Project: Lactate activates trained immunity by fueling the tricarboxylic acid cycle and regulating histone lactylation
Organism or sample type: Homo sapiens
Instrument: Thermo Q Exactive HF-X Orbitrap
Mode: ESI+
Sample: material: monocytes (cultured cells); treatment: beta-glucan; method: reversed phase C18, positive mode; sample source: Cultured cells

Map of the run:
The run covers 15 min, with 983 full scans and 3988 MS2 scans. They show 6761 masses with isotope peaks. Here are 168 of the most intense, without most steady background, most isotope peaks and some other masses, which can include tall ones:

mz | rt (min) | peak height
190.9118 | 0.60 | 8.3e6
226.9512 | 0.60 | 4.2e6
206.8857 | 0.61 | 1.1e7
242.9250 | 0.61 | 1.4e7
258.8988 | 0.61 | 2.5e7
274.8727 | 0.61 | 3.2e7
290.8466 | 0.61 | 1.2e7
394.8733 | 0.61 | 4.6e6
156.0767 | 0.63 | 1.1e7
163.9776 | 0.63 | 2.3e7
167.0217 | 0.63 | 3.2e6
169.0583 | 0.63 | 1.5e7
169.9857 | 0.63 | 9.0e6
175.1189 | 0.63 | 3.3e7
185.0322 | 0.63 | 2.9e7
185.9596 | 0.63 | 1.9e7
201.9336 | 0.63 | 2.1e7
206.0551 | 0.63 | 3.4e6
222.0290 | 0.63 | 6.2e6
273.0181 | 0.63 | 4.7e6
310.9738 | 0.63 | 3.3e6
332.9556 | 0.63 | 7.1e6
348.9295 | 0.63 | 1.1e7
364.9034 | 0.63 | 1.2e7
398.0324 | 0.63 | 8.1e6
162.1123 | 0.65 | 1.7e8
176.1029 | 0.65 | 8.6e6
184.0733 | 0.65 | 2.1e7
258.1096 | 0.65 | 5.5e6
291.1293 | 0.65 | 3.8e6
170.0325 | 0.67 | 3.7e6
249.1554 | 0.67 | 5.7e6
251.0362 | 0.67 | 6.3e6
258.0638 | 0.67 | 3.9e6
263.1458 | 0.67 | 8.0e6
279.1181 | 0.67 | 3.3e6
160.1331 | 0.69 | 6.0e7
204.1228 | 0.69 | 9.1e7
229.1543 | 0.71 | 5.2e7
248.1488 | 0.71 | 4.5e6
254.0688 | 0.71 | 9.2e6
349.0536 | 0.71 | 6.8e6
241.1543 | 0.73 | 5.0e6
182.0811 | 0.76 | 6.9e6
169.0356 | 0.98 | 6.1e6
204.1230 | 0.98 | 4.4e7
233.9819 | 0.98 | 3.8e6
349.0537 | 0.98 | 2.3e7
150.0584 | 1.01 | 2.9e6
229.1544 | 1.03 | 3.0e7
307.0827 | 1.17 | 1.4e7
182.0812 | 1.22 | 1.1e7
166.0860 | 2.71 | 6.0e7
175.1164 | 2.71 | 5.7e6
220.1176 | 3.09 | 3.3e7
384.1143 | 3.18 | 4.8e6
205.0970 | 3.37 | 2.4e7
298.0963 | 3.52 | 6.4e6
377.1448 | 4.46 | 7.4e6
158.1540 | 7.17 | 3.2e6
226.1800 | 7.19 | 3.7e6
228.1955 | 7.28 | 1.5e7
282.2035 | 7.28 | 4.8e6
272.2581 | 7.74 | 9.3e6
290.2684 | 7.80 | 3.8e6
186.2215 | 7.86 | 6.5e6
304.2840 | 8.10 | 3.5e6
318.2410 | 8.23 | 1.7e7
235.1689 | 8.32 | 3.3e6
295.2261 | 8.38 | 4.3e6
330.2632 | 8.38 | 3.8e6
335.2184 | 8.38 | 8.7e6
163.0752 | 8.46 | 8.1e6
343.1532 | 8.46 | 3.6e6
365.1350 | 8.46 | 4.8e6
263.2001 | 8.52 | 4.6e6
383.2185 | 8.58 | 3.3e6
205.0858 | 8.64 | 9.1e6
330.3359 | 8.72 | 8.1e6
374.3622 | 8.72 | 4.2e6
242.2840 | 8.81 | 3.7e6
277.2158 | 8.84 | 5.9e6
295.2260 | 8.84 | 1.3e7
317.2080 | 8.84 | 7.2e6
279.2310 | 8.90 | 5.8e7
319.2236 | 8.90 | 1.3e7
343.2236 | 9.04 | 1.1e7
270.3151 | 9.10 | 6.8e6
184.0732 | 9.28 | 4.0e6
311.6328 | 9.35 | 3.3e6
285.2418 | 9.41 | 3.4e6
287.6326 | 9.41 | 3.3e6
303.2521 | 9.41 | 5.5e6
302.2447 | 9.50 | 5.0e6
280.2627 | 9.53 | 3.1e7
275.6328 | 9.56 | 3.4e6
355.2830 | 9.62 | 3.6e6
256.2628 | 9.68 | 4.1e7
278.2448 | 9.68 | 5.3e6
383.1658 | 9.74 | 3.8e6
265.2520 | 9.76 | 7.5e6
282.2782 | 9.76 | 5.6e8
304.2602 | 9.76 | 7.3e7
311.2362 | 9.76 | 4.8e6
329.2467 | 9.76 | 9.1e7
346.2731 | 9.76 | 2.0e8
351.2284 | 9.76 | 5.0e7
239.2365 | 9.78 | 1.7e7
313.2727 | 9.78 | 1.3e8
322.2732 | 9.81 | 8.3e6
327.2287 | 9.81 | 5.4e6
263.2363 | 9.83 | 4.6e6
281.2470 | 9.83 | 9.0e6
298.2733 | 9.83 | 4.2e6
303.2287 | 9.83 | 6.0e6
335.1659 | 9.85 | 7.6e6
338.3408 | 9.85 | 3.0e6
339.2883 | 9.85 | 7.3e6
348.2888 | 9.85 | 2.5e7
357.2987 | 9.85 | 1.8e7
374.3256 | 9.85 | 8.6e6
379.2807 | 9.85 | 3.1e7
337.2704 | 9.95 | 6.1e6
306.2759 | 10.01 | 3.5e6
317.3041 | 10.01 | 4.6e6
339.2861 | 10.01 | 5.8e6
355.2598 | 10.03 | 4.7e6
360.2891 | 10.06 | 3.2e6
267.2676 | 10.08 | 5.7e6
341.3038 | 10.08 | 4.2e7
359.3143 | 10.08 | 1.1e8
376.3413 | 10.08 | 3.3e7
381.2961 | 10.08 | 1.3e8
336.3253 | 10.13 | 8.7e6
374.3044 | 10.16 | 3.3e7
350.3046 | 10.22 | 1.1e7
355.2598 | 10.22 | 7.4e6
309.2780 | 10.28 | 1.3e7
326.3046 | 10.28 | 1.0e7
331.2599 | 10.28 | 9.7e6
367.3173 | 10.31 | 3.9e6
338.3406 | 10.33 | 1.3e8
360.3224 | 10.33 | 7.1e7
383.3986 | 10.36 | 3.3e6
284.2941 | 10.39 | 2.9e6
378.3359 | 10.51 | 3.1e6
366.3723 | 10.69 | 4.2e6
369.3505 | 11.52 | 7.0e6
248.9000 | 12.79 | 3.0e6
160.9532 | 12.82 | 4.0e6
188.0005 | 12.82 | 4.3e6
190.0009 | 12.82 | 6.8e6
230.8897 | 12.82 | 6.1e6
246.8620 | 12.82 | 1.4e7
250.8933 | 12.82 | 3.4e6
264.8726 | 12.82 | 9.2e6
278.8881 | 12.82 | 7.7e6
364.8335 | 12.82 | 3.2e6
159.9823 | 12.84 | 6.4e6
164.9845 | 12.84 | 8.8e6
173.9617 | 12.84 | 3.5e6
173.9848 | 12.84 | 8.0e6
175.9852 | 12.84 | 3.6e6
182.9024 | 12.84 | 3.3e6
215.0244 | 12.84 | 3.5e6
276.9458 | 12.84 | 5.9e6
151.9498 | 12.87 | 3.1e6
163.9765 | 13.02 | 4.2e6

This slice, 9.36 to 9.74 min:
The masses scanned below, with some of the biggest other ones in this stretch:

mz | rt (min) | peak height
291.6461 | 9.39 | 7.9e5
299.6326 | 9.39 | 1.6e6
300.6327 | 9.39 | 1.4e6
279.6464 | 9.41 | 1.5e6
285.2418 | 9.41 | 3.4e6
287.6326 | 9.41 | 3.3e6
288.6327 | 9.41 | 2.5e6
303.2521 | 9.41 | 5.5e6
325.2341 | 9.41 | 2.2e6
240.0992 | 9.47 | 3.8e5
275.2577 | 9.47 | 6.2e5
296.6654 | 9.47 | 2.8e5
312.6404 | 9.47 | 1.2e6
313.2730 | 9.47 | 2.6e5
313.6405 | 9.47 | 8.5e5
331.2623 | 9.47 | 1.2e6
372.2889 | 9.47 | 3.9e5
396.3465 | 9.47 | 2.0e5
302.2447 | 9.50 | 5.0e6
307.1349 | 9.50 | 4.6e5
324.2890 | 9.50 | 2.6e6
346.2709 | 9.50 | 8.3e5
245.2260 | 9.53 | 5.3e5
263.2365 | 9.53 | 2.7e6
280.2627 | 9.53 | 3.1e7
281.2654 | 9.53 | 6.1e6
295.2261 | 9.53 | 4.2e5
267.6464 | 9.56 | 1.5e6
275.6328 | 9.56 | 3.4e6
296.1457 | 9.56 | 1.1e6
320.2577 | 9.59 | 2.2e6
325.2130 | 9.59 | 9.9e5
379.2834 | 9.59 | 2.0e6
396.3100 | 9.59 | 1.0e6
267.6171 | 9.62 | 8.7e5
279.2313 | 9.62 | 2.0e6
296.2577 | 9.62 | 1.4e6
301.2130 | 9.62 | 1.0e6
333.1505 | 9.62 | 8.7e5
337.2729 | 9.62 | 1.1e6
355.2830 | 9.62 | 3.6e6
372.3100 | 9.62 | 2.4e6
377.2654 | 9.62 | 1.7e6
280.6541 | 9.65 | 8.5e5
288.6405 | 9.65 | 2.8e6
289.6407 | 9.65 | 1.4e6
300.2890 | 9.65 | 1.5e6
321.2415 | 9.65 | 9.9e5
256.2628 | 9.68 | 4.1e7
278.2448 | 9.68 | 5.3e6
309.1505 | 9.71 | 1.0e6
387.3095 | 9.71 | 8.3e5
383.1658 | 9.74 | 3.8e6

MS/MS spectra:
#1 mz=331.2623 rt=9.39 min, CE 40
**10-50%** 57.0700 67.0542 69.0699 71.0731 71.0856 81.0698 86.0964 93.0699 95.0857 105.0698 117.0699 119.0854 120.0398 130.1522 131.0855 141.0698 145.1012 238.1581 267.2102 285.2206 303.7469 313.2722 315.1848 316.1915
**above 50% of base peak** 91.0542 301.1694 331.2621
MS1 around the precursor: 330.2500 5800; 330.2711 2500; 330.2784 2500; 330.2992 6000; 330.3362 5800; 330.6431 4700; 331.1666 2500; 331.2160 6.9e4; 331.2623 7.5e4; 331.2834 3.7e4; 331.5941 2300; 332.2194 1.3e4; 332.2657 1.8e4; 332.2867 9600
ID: Mass differences fit C2H6O to 285.2206. Low-mass fragments fit 145.1012 C11H13+, 131.0855 C10H11+, 119.0854 C9H11+, 117.0699 C9H9+, 105.0698 C8H9+, 95.0857 C7H11+, 93.0699 C7H9+, 91.0542 C7H7+, 86.0964 C5H12N+, 81.0698 C6H9+, 71.0856 C5H11+, 69.0699 C5H9+, 67.0542 C5H7+, 57.0700 C4H9+. Commonly read as 91.0542 (benzyl or tropylium), 86.0964 (leucine or isoleucine immonium), though other structures fit. Formula: undetermined. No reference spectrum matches. The spectrum may be mixed.

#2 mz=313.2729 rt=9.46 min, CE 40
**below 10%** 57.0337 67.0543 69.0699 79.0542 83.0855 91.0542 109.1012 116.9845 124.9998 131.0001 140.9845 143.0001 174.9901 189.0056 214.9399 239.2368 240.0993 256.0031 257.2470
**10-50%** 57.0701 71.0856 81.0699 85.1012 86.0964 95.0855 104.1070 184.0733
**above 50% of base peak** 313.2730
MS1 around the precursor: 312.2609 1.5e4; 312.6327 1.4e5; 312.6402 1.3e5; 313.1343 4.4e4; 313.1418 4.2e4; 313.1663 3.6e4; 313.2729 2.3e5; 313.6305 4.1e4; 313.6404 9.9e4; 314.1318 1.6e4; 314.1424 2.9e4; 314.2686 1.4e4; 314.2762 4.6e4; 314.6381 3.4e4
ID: Low-mass fragments fit 109.1012 C8H13+, 104.1070 C5H14NO+, 95.0855 C7H11+, 91.0542 C7H7+, 86.0964 C5H12N+, 85.1012 C6H13+, 83.0855 C6H11+, 81.0699 C6H9+, 79.0542 C6H7+, 71.0856 C5H11+, 69.0699 C5H9+, 67.0543 C5H7+, 57.0701 C4H9+, 57.0337 C3H5O+. Commonly read as 104.1070 (choline), 91.0542 (benzyl or tropylium), though other structures fit. Formula: undetermined. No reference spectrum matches. The spectrum may be mixed.

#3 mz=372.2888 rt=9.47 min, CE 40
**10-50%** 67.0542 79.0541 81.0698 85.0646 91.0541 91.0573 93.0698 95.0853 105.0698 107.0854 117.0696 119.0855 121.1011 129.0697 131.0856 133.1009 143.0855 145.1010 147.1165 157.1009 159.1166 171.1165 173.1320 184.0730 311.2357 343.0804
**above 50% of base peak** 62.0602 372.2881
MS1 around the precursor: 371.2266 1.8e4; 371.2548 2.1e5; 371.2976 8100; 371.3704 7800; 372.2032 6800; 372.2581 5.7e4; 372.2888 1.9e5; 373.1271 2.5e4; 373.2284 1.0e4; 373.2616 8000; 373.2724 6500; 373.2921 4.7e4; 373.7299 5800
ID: Fragments are those of a N-acylethanolamine. Mass fits NAE 22:6, C24H37NO2, as [M+H]+. Double-bond position and branching are not determined.
Peak assignments:
- 62.0602 C2H8NO+
- 67.0542 C5H7+
- 79.0541 C6H7+
- 81.0698 C6H9+
- 85.0646 C5H9O+
- 91.0541 C7H7+
- 93.0698 C7H9+
- 95.0853 C7H11+
- 105.0698 C8H9+
- 107.0854 C8H11+
- 117.0696 C9H9+
- 119.0855 C9H11+
- 121.1011 C9H13+
- 129.0697 C10H9+
- 131.0856 C10H11+
- 133.1009 C10H13+
- 143.0855 C11H11+
- 145.1010 C11H13+
- 147.1165 C11H15+
- 157.1009 C12H13+
- 159.1166 C12H15+
- 171.1165 C13H15+
- 173.1320 C13H17+ loss of C11H21NO2
- 311.2357 C22H31O+ loss of C2H7NO
- 372.2881 C24H38NO2+ precursor

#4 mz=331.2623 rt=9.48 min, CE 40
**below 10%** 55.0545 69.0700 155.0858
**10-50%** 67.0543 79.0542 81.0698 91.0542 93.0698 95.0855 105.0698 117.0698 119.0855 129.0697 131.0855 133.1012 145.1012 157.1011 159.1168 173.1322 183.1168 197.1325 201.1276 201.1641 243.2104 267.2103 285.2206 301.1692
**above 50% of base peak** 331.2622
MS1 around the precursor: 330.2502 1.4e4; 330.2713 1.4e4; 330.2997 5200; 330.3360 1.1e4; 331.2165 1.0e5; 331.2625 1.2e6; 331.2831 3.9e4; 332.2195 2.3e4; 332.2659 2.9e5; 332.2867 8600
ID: Composition C22H35O2+; not identified further. (p = 1.00).
Peak assignments:
- 55.0545 C4H7+
- 67.0543 C5H7+
- 69.0700 C5H9+
- 79.0542 C6H7+
- 81.0698 C6H9+
- 91.0542 C7H7+
- 93.0698 C7H9+
- 95.0855 C7H11+
- 105.0698 C8H9+
- 117.0698 C9H9+
- 119.0855 C9H11+
- 129.0697 C10H9+
- 131.0855 C10H11+
- 133.1012 C10H13+ loss of C12H22O2
- 145.1012 C11H13+ loss of C11H22O2
- 155.0858 C12H11+
- 157.1011 C12H13+ loss of C10H22O2
- 159.1168 C12H15+ loss of C10H20O2
- 173.1322 C13H17+ loss of C9H18O2
- 201.1276 C14H17O+ loss of C8H18O
- 201.1641 C15H21+ loss of C7H14O2
- 243.2104 C18H27+ loss of C4H8O2
- 267.2103 C20H27+
- 285.2206 C20H29O+ loss of C2H6O
- 331.2622 C22H35O2+ precursor

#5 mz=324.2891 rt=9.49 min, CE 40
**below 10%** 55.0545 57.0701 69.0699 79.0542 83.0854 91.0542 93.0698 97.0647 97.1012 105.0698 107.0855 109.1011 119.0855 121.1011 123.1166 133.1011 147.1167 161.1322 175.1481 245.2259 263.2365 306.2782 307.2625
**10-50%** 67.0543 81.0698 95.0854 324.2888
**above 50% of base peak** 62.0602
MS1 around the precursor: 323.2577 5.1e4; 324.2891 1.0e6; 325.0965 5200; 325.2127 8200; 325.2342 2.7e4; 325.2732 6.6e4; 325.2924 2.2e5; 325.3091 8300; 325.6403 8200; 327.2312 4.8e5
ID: Lipid NAE 18:2 (C20H37NO2, [M+H]+); chains and positions are not fixed. (p = 0.95).
Peak assignments:
- 55.0545 C4H7+
- 62.0602 C2H8NO+
- 67.0543 C5H7+
- 69.0699 C5H9+
- 79.0542 C6H7+
- 81.0698 C6H9+
- 93.0698 C7H9+
- 95.0854 C7H11+
- 109.1011 C8H13+
- 306.2782 C20H36NO+ loss of H2O
- 307.2625 C20H35O2+ loss of NH3
- 324.2888 C20H38NO2+ precursor

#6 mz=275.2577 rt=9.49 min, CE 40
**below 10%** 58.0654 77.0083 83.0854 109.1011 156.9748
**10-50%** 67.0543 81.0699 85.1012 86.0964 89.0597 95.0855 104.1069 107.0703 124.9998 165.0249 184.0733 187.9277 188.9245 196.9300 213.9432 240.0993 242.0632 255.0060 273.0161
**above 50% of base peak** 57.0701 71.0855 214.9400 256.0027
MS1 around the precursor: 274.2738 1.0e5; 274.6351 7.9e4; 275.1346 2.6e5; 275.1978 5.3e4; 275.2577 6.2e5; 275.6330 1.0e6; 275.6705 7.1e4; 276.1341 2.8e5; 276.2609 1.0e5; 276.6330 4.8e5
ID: Low-mass fragments fit 107.0703 C4H11O3+, 89.0597 C4H9O2+, 85.1012 C6H13+, 71.0855 C5H11+, 67.0543 C5H7+, 58.0654 C3H8N+, 57.0701 C4H9+. Commonly read as 89.0597 (polyethylene glycol unit), though other structures fit. Formula: undetermined. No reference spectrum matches. The spectrum may be mixed.

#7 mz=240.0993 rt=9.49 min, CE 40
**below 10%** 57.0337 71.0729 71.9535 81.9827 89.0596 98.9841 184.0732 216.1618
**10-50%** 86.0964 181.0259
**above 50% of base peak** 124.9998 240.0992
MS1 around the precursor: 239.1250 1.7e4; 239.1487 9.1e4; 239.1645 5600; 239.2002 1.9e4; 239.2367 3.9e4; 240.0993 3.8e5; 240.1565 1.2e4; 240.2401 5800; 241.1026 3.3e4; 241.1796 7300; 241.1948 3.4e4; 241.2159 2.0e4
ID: [M]+ of C8H19NO5P; a weak lead is C[N+](C)(C)CCOP(=O)(O)OCCC=O or something close to it. (p = 0.50). Class: Organic phosphoric acids and derivatives.
Peak assignments:
- 86.0964 C5H12N+ loss of C3H7O5P
- 98.9841 H4O4P+ loss of C8H15NO
- 124.9998 C2H6O4P+ loss of C6H13NO
- 181.0259 C5H10O5P+ loss of C3H9N
- 184.0732 C5H15NO4P+ loss of C3H4O
- 240.0992 C8H19NO5P+ precursor

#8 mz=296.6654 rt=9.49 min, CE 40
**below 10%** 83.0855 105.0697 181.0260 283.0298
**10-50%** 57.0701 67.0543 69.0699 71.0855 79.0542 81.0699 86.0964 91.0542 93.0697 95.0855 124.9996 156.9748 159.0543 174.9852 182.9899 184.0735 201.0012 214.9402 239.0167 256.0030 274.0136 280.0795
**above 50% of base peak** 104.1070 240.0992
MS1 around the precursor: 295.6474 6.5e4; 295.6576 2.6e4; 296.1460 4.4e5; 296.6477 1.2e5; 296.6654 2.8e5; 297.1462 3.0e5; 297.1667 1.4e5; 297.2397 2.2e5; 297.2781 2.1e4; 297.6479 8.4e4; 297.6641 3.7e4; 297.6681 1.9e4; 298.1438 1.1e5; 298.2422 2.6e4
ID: Low-mass fragments fit 95.0855 C7H11+, 93.0697 C7H9+, 91.0542 C7H7+, 86.0964 C5H12N+, 83.0855 C6H11+, 81.0699 C6H9+, 79.0542 C6H7+, 71.0855 C5H11+, 69.0699 C5H9+, 67.0543 C5H7+, 57.0701 C4H9+. Commonly read as 91.0542 (benzyl or tropylium), though other structures fit. Formula: undetermined. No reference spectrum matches. The spectrum may be mixed.

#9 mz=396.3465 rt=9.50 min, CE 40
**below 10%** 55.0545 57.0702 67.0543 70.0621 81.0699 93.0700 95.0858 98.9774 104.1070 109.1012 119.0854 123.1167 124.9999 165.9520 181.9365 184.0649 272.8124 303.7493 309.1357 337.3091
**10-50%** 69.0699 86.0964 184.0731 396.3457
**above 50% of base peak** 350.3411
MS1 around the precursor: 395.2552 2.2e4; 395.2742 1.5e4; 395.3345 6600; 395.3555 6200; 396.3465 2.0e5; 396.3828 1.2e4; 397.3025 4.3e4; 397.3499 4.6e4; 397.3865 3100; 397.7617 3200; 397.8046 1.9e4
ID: A weak lead: FA 18:1 amide of leucine, C24H45NO3, [M+H]+. (p = 0.51).
Peak assignments:
- 57.0702 C4H9+
- 67.0543 C5H7+
- 69.0699 C5H9+
- 81.0699 C6H9+
- 86.0964 C5H12N+
- 93.0700 C7H9+
- 95.0858 C7H11+
- 104.1070 C5H14NO+
- 119.0854 C9H11+
- 337.3091 C22H41O2+ loss of C2H5NO
- 350.3411 C23H44NO+ loss of CH2O2
- 396.3457 C24H46NO3+ precursor

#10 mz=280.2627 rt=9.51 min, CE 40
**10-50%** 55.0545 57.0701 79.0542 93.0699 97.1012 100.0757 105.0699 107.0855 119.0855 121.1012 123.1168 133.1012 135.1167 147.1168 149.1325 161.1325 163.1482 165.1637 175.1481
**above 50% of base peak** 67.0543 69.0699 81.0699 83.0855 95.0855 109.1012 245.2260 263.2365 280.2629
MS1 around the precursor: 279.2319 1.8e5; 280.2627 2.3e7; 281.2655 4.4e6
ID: A weak lead: FA 18:2 amide, C18H33NO, [M+H]+. (p = 0.66).
Peak assignments:
- 55.0545 C4H7+
- 57.0701 C4H9+
- 67.0543 C5H7+
- 69.0699 C5H9+
- 79.0542 C6H7+
- 81.0699 C6H9+ loss of C12H25NO
- 83.0855 C6H11+ loss of C12H23NO
- 93.0699 C7H9+ loss of C11H25NO
- 95.0855 C7H11+ loss of C11H23NO
- 97.1012 C7H13+ loss of C11H21NO
- 100.0757 C5H10NO+ loss of C13H24
- 105.0699 C8H9+
- 107.0855 C8H11+ loss of C10H23NO
- 109.1012 C8H13+ loss of C10H21NO
- 119.0855 C9H11+
- 121.1012 C9H13+ loss of C9H21NO
- 123.1168 C9H15+ loss of C9H19NO
- 133.1012 C10H13+
- 135.1167 C10H15+ loss of C8H19NO
- 147.1168 C11H15+
- 149.1325 C11H17+ loss of C7H17NO
- 163.1482 C12H19+ loss of C6H15NO
- 165.1637 C12H21+ loss of C6H13NO
- 245.2260 C18H29+ loss of H2O + NH3
- 263.2365 C18H31O+ loss of NH3
- 280.2629 C18H34NO+ precursor

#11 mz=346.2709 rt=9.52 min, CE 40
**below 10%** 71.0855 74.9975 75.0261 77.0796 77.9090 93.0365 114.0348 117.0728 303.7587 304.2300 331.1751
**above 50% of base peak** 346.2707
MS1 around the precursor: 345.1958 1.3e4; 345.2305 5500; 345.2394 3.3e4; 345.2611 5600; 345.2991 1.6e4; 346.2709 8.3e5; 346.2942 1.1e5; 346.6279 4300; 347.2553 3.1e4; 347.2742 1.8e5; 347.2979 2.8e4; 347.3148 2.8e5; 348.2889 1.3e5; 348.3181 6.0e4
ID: Comes out with scan 5, and together they fit one molecule, C20H37NO2, as [M+H]+ there and [M+Na]+ here. The ion is then C20H37NNaO2+.

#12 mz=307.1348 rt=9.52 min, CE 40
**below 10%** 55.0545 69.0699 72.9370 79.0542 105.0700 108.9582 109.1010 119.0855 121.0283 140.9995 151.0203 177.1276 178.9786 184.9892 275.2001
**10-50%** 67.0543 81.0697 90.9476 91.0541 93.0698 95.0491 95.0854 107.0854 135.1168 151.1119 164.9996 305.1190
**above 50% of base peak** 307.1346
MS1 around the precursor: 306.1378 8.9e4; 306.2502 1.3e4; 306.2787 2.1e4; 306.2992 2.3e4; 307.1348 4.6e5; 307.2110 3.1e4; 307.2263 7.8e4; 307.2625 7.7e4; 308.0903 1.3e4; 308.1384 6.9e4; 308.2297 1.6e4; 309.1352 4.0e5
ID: Low-mass fragments fit 151.1119 C10H15O+, 135.1168 C10H15+, 119.0855 C9H11+, 109.1010 C8H13+, 107.0854 C8H11+, 105.0700 C8H9+, 95.0854 C7H11+, 95.0491 C6H7O+, 93.0698 C7H9+, 91.0541 C7H7+, 81.0697 C6H9+, 79.0542 C6H7+, 69.0699 C5H9+, 67.0543 C5H7+, 55.0545 C4H7+. Commonly read as 91.0541 (benzyl or tropylium), though other structures fit. Formula: undetermined. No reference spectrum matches.

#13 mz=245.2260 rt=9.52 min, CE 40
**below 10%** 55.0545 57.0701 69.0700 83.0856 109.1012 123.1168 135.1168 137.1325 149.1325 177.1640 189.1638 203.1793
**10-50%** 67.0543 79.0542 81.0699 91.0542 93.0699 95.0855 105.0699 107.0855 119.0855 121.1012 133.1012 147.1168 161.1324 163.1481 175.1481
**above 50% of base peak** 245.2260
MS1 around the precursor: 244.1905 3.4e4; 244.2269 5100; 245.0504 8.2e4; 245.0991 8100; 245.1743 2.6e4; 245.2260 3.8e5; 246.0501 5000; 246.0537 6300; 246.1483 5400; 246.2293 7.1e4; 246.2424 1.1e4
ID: Comes out with scan 10, whose fragments include this mass, so it may be a piece broken off in the ion source. Without that clue: Composition C18H29+; not identified further. (p = 1.00).
Peak assignments:
- 55.0545 C4H7+ loss of C14H22
- 57.0701 C4H9+ loss of C14H20
- 67.0543 C5H7+ loss of C13H22
- 69.0700 C5H9+ loss of C13H20
- 79.0542 C6H7+ loss of C12H22
- 81.0699 C6H9+ loss of C12H20
- 83.0856 C6H11+ loss of C12H18
- 91.0542 C7H7+ loss of C11H22
- 93.0699 C7H9+ loss of C11H20
- 95.0855 C7H11+ loss of C11H18
- 105.0699 C8H9+ loss of C10H20
- 107.0855 C8H11+ loss of C10H18
- 109.1012 C8H13+ loss of C10H16
- 119.0855 C9H11+ loss of C9H18
- 121.1012 C9H13+ loss of C9H16
- 123.1168 C9H15+ loss of C9H14
- 133.1012 C10H13+ loss of C8H16
- 135.1168 C10H15+ loss of C8H14
- 137.1325 C10H17+ loss of C8H12
- 147.1168 C11H15+ loss of C7H14
- 149.1325 C11H17+ loss of C7H12
- 161.1324 C12H17+ loss of C6H12
- 163.1481 C12H19+ loss of C6H10
- 175.1481 C13H19+ loss of C5H10
- 177.1640 C13H21+ loss of C5H8
- 189.1638 C14H21+ loss of C4H8
- 203.1793 C15H23+ loss of C3H6
- 245.2260 C18H29+ precursor

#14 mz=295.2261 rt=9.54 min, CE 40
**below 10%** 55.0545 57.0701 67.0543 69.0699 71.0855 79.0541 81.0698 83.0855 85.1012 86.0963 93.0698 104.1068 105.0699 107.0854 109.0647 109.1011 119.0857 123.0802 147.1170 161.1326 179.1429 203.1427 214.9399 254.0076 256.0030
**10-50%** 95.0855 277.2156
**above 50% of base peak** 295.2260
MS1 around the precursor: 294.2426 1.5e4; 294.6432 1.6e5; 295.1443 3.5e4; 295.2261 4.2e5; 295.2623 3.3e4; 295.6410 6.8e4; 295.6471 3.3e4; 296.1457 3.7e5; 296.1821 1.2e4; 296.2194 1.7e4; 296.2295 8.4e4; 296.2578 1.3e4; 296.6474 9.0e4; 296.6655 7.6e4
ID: Mass differences fit H2O to 277.2156. Low-mass fragments fit 161.1326 C12H17+, 147.1170 C11H15+, 119.0857 C9H11+, 109.1011 C8H13+, 107.0854 C8H11+, 105.0699 C8H9+, 104.1068 C5H14NO+, 95.0855 C7H11+, 93.0698 C7H9+, 86.0963 C5H12N+, 85.1012 C6H13+, 83.0855 C6H11+, 81.0698 C6H9+, 79.0541 C6H7+, 71.0855 C5H11+, 69.0699 C5H9+, 67.0543 C5H7+, 57.0701 C4H9+, 55.0545 C4H7+. Commonly read as 104.1068 (choline), though other structures fit. Formula: undetermined. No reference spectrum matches.

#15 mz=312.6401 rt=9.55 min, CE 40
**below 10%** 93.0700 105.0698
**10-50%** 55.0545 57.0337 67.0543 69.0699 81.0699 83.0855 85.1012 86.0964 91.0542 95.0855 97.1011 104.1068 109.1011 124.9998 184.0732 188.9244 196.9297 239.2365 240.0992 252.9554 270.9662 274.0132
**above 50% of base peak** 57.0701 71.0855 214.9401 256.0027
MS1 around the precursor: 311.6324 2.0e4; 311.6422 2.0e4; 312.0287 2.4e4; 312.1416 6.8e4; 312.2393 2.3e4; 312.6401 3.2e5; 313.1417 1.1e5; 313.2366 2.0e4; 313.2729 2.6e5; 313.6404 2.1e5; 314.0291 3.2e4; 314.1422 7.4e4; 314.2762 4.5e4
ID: Reads as multiply charged ion. This ion alone may not settle the call. (p = 0.90) The spectrum may be mixed.

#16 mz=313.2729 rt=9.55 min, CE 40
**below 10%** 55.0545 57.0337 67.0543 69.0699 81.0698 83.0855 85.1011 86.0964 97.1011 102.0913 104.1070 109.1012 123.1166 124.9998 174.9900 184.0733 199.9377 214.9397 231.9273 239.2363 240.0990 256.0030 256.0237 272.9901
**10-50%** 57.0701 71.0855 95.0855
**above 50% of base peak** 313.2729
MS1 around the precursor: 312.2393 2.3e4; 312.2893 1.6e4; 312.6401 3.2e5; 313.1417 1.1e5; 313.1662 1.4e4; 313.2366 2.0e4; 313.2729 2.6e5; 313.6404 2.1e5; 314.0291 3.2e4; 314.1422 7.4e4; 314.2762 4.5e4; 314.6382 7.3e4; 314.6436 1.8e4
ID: Low-mass fragments fit 123.1166 C9H15+, 109.1012 C8H13+, 104.1070 C5H14NO+, 102.0913 C5H12NO+, 97.1011 C7H13+, 95.0855 C7H11+, 86.0964 C5H12N+, 85.1011 C6H13+, 83.0855 C6H11+, 81.0698 C6H9+, 71.0855 C5H11+, 69.0699 C5H9+, 67.0543 C5H7+, 57.0701 C4H9+, 57.0337 C3H5O+, 55.0545 C4H7+. Commonly read as 104.1070 (choline), though other structures fit. Formula: undetermined. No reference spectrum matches. The spectrum may be mixed.

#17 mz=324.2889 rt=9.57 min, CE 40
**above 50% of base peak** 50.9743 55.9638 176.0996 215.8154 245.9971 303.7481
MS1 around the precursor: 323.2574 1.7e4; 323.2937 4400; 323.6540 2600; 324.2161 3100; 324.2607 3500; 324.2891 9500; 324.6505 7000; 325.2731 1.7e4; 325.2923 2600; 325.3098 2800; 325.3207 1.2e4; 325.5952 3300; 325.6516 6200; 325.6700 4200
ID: Tentative composition C20H38NO2+. Much of the strong signal is not assigned to this ion. The spectrum may be mixed.

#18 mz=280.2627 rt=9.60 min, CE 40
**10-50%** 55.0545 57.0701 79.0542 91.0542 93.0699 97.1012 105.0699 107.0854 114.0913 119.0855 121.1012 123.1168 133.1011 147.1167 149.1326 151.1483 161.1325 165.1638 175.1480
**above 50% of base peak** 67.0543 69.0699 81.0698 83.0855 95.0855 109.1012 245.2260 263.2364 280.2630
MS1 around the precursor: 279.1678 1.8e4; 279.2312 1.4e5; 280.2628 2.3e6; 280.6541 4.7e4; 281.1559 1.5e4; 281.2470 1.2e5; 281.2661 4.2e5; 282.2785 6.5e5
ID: A weak lead: FA 18:2 amide, C18H33NO, [M+H]+. (p = 0.66).
Peak assignments:
- 55.0545 C4H7+
- 57.0701 C4H9+
- 67.0543 C5H7+
- 69.0699 C5H9+
- 79.0542 C6H7+
- 81.0698 C6H9+ loss of C12H25NO
- 83.0855 C6H11+ loss of C12H23NO
- 91.0542 C7H7+
- 93.0699 C7H9+ loss of C11H25NO
- 95.0855 C7H11+ loss of C11H23NO
- 97.1012 C7H13+ loss of C11H21NO
- 105.0699 C8H9+
- 107.0854 C8H11+ loss of C10H23NO
- 109.1012 C8H13+ loss of C10H21NO
- 114.0913 C6H12NO+ loss of C12H22
- 119.0855 C9H11+
- 121.1012 C9H13+ loss of C9H21NO
- 123.1168 C9H15+ loss of C9H19NO
- 133.1011 C10H13+
- 147.1167 C11H15+
- 149.1326 C11H17+ loss of C7H17NO
- 151.1483 C11H19+ loss of C7H15NO
- 165.1638 C12H21+ loss of C6H13NO
- 245.2260 C18H29+ loss of H2O + NH3
- 263.2364 C18H31O+ loss of NH3
- 280.2630 C18H34NO+ precursor

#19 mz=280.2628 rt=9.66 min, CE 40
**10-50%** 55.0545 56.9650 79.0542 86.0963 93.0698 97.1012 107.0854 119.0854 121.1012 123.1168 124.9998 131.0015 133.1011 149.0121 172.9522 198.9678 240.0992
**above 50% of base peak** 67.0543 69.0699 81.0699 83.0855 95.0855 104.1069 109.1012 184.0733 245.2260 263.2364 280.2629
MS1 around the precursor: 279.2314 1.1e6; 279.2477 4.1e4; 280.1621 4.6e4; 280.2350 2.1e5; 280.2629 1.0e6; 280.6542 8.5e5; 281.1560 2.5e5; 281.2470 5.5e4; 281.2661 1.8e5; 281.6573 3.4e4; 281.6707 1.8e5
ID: Mass differences fit NH3 to 263.2364, H2O + NH3 to 245.2260. Low-mass fragments fit 123.1168 C9H15+, 121.1012 C9H13+, 109.1012 C8H13+, 107.0854 C8H11+, 104.1069 C5H14NO+, 97.1012 C7H13+, 95.0855 C7H11+, 93.0698 C7H9+, 86.0963 C5H12N+, 83.0855 C6H11+, 81.0699 C6H9+, 79.0542 C6H7+, 69.0699 C5H9+, 67.0543 C5H7+, 55.0545 C4H7+. Commonly read as 104.1069 (choline), though other structures fit. Formula: undetermined. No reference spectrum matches. The spectrum may be mixed.

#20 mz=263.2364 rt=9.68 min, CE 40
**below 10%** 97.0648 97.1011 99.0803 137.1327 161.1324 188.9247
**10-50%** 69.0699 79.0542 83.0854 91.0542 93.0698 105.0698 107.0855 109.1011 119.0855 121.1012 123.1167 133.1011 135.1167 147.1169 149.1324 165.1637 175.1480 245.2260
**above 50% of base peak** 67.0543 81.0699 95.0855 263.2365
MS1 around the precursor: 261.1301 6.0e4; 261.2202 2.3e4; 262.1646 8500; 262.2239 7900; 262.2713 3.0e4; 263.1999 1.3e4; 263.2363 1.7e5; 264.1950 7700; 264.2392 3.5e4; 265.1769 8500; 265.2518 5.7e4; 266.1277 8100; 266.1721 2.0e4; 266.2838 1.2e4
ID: Appears at about the same time as scan 10, and together they fit one molecule, C18H33NO, as [M+H]+ there and [M+H-NH3]+ here. So this ion is probably C18H31O+.
Peak assignments:
- 67.0543 C5H7+ loss of C13H24O
- 69.0699 C5H9+ loss of C13H22O
- 79.0542 C6H7+ loss of C12H24O
- 81.0699 C6H9+ loss of C12H22O
- 83.0854 C6H11+ loss of C12H20O
- 91.0542 C7H7+ loss of C11H24O
- 93.0698 C7H9+ loss of C11H22O
- 95.0855 C7H11+ loss of C11H20O
- 97.0648 C6H9O+ loss of C12H22
- 97.1011 C7H13+ loss of C11H18O
- 99.0803 C6H11O+ loss of C12H20
- 105.0698 C8H9+ loss of C10H22O
- 107.0855 C8H11+ loss of C10H20O
- 109.1011 C8H13+ loss of C10H18O
- 119.0855 C9H11+ loss of C9H20O
- 121.1012 C9H13+ loss of C9H18O
- 123.1167 C9H15+ loss of C9H16O
- 133.1011 C10H13+ loss of C8H18O
- 135.1167 C10H15+ loss of C8H16O
- 137.1327 C10H17+ loss of C8H14O
- 147.1169 C11H15+ loss of C7H16O
- 149.1324 C11H17+ loss of C7H14O
- 161.1324 C12H17+ loss of C6H14O
- 165.1637 C12H21+ loss of C6H10O
- 175.1480 C13H19+ loss of C5H12O
- 245.2260 C18H29+ loss of H2O
- 263.2365 C18H31O+ precursor

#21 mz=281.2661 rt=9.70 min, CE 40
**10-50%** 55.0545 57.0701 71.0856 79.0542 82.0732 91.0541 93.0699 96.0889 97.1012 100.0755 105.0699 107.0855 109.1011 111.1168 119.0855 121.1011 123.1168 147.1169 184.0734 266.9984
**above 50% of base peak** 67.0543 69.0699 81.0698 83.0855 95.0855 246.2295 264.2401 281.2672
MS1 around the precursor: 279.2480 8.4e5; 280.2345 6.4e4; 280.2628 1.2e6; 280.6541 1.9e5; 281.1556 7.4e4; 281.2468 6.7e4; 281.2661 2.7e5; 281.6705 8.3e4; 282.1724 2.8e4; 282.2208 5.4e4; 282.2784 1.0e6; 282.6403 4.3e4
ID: A weak lead: FA 18:2 amide, C18H33NO, [M+H]+. What was isolated is the M+1 isotope of that ion. (p = 0.62) The spectrum may be mixed.

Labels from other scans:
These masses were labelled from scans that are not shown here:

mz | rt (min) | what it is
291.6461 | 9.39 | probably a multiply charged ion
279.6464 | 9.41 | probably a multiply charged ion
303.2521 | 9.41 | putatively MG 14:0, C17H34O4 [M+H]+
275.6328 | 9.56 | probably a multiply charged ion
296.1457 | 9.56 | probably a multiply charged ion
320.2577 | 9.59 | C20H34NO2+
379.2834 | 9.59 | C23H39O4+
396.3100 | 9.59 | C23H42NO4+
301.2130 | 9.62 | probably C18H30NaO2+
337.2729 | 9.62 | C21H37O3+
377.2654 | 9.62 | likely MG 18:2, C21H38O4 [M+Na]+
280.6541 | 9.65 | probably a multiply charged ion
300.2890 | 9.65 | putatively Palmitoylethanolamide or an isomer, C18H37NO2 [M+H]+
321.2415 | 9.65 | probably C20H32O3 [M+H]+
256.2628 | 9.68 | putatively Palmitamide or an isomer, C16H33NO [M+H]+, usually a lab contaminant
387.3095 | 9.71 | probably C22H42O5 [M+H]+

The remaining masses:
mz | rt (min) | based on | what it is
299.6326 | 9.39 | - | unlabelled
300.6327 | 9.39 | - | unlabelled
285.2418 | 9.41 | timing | probably [M+H-H2O]+ of the molecule that gives 303.2521 (putatively MG 14:0)
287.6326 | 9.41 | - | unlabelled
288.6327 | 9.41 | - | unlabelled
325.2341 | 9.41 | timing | probably [M+Na]+ of the molecule that gives 303.2521 (putatively MG 14:0)
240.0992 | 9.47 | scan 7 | tentatively C[N+](C)(C)CCOP(=O)(O)OCCC=O or an isomer, C8H19NO5P [M]+
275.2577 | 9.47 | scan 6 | unlabelled
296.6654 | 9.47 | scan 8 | unlabelled
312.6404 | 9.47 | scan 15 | probably a multiply charged ion
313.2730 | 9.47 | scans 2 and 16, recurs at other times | unlabelled (perhaps background, or a peak's tail)
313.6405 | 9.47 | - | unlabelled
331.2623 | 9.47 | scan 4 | C22H35O2+
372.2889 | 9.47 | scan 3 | NAE 22:6, C24H37NO2 [M+H]+
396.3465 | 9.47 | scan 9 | tentatively FA 18:1 amide of leucine, C24H45NO3 [M+H]+
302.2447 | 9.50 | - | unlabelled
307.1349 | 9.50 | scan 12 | unlabelled
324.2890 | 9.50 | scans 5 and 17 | NAE 18:2, C20H37NO2 [M+H]+
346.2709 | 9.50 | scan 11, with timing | probably [M+Na]+ of the molecule that gives 324.2890 (NAE 18:2)
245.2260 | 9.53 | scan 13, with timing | C18H29+, probably an in-source fragment of the molecule that gives 280.2627 (tentatively FA 18:2 amide)
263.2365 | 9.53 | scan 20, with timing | probably [M+H-NH3]+ of the molecule that gives 280.2627 (tentatively FA 18:2 amide)
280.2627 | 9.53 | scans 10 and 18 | tentatively FA 18:2 amide, C18H33NO [M+H]+
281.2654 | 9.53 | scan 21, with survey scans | probably an isotope peak of 280.2627
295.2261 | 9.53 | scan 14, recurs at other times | unlabelled (perhaps background, or a peak's tail)
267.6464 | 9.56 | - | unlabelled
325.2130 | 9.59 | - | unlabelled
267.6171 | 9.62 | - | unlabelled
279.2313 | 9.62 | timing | probably [M+H]+ of the molecule that gives 301.2130 (C18H30O2)
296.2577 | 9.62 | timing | probably [M+NH4]+ of the molecule that gives 301.2130 (C18H30O2)
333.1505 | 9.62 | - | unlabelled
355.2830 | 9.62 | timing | probably [M+H]+ of the molecule that gives 377.2654 (likely MG 18:2)
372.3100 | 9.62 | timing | probably [M+NH4]+ of the molecule that gives 377.2654 (likely MG 18:2)
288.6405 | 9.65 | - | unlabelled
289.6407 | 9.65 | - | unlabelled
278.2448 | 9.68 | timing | probably [M+Na]+ of the molecule that gives 256.2628 (putatively Palmitamide or an isomer), usually a lab contaminant
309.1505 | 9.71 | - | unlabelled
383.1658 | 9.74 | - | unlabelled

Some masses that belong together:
- At 9.41 min, 3 masses probably come from one molecule, putatively MG 14:0 (C17H34O4): 303.2521 [M+H]+, 325.2341 [M+Na]+ and 285.2418 [M+H-H2O]+.
- At 9.50 min, 2 masses probably come from one molecule, NAE 18:2 (C20H37NO2): 324.2890 [M+H]+ and 346.2709 [M+Na]+.
- At 9.53 min, 3 masses probably come from one molecule, tentatively FA 18:2 amide (C18H33NO): 280.2627 [M+H]+, 263.2365 [M+H-NH3]+ and 245.2260 fragment.
- At 9.62 min, 3 masses probably come from one molecule, likely MG 18:2 (C21H38O4): 377.2654 [M+Na]+, 355.2830 [M+H]+ and 372.3100 [M+NH4]+.
- At 9.62 min, 3 masses probably come from one molecule, C18H30O2: 301.2130 [M+Na]+, 279.2313 [M+H]+ and 296.2577 [M+NH4]+.
- At 9.68 min, 2 masses probably come from one molecule, putatively Palmitamide or an isomer (C16H33NO), usually a lab contaminant: 256.2628 [M+H]+ and 278.2448 [M+Na]+.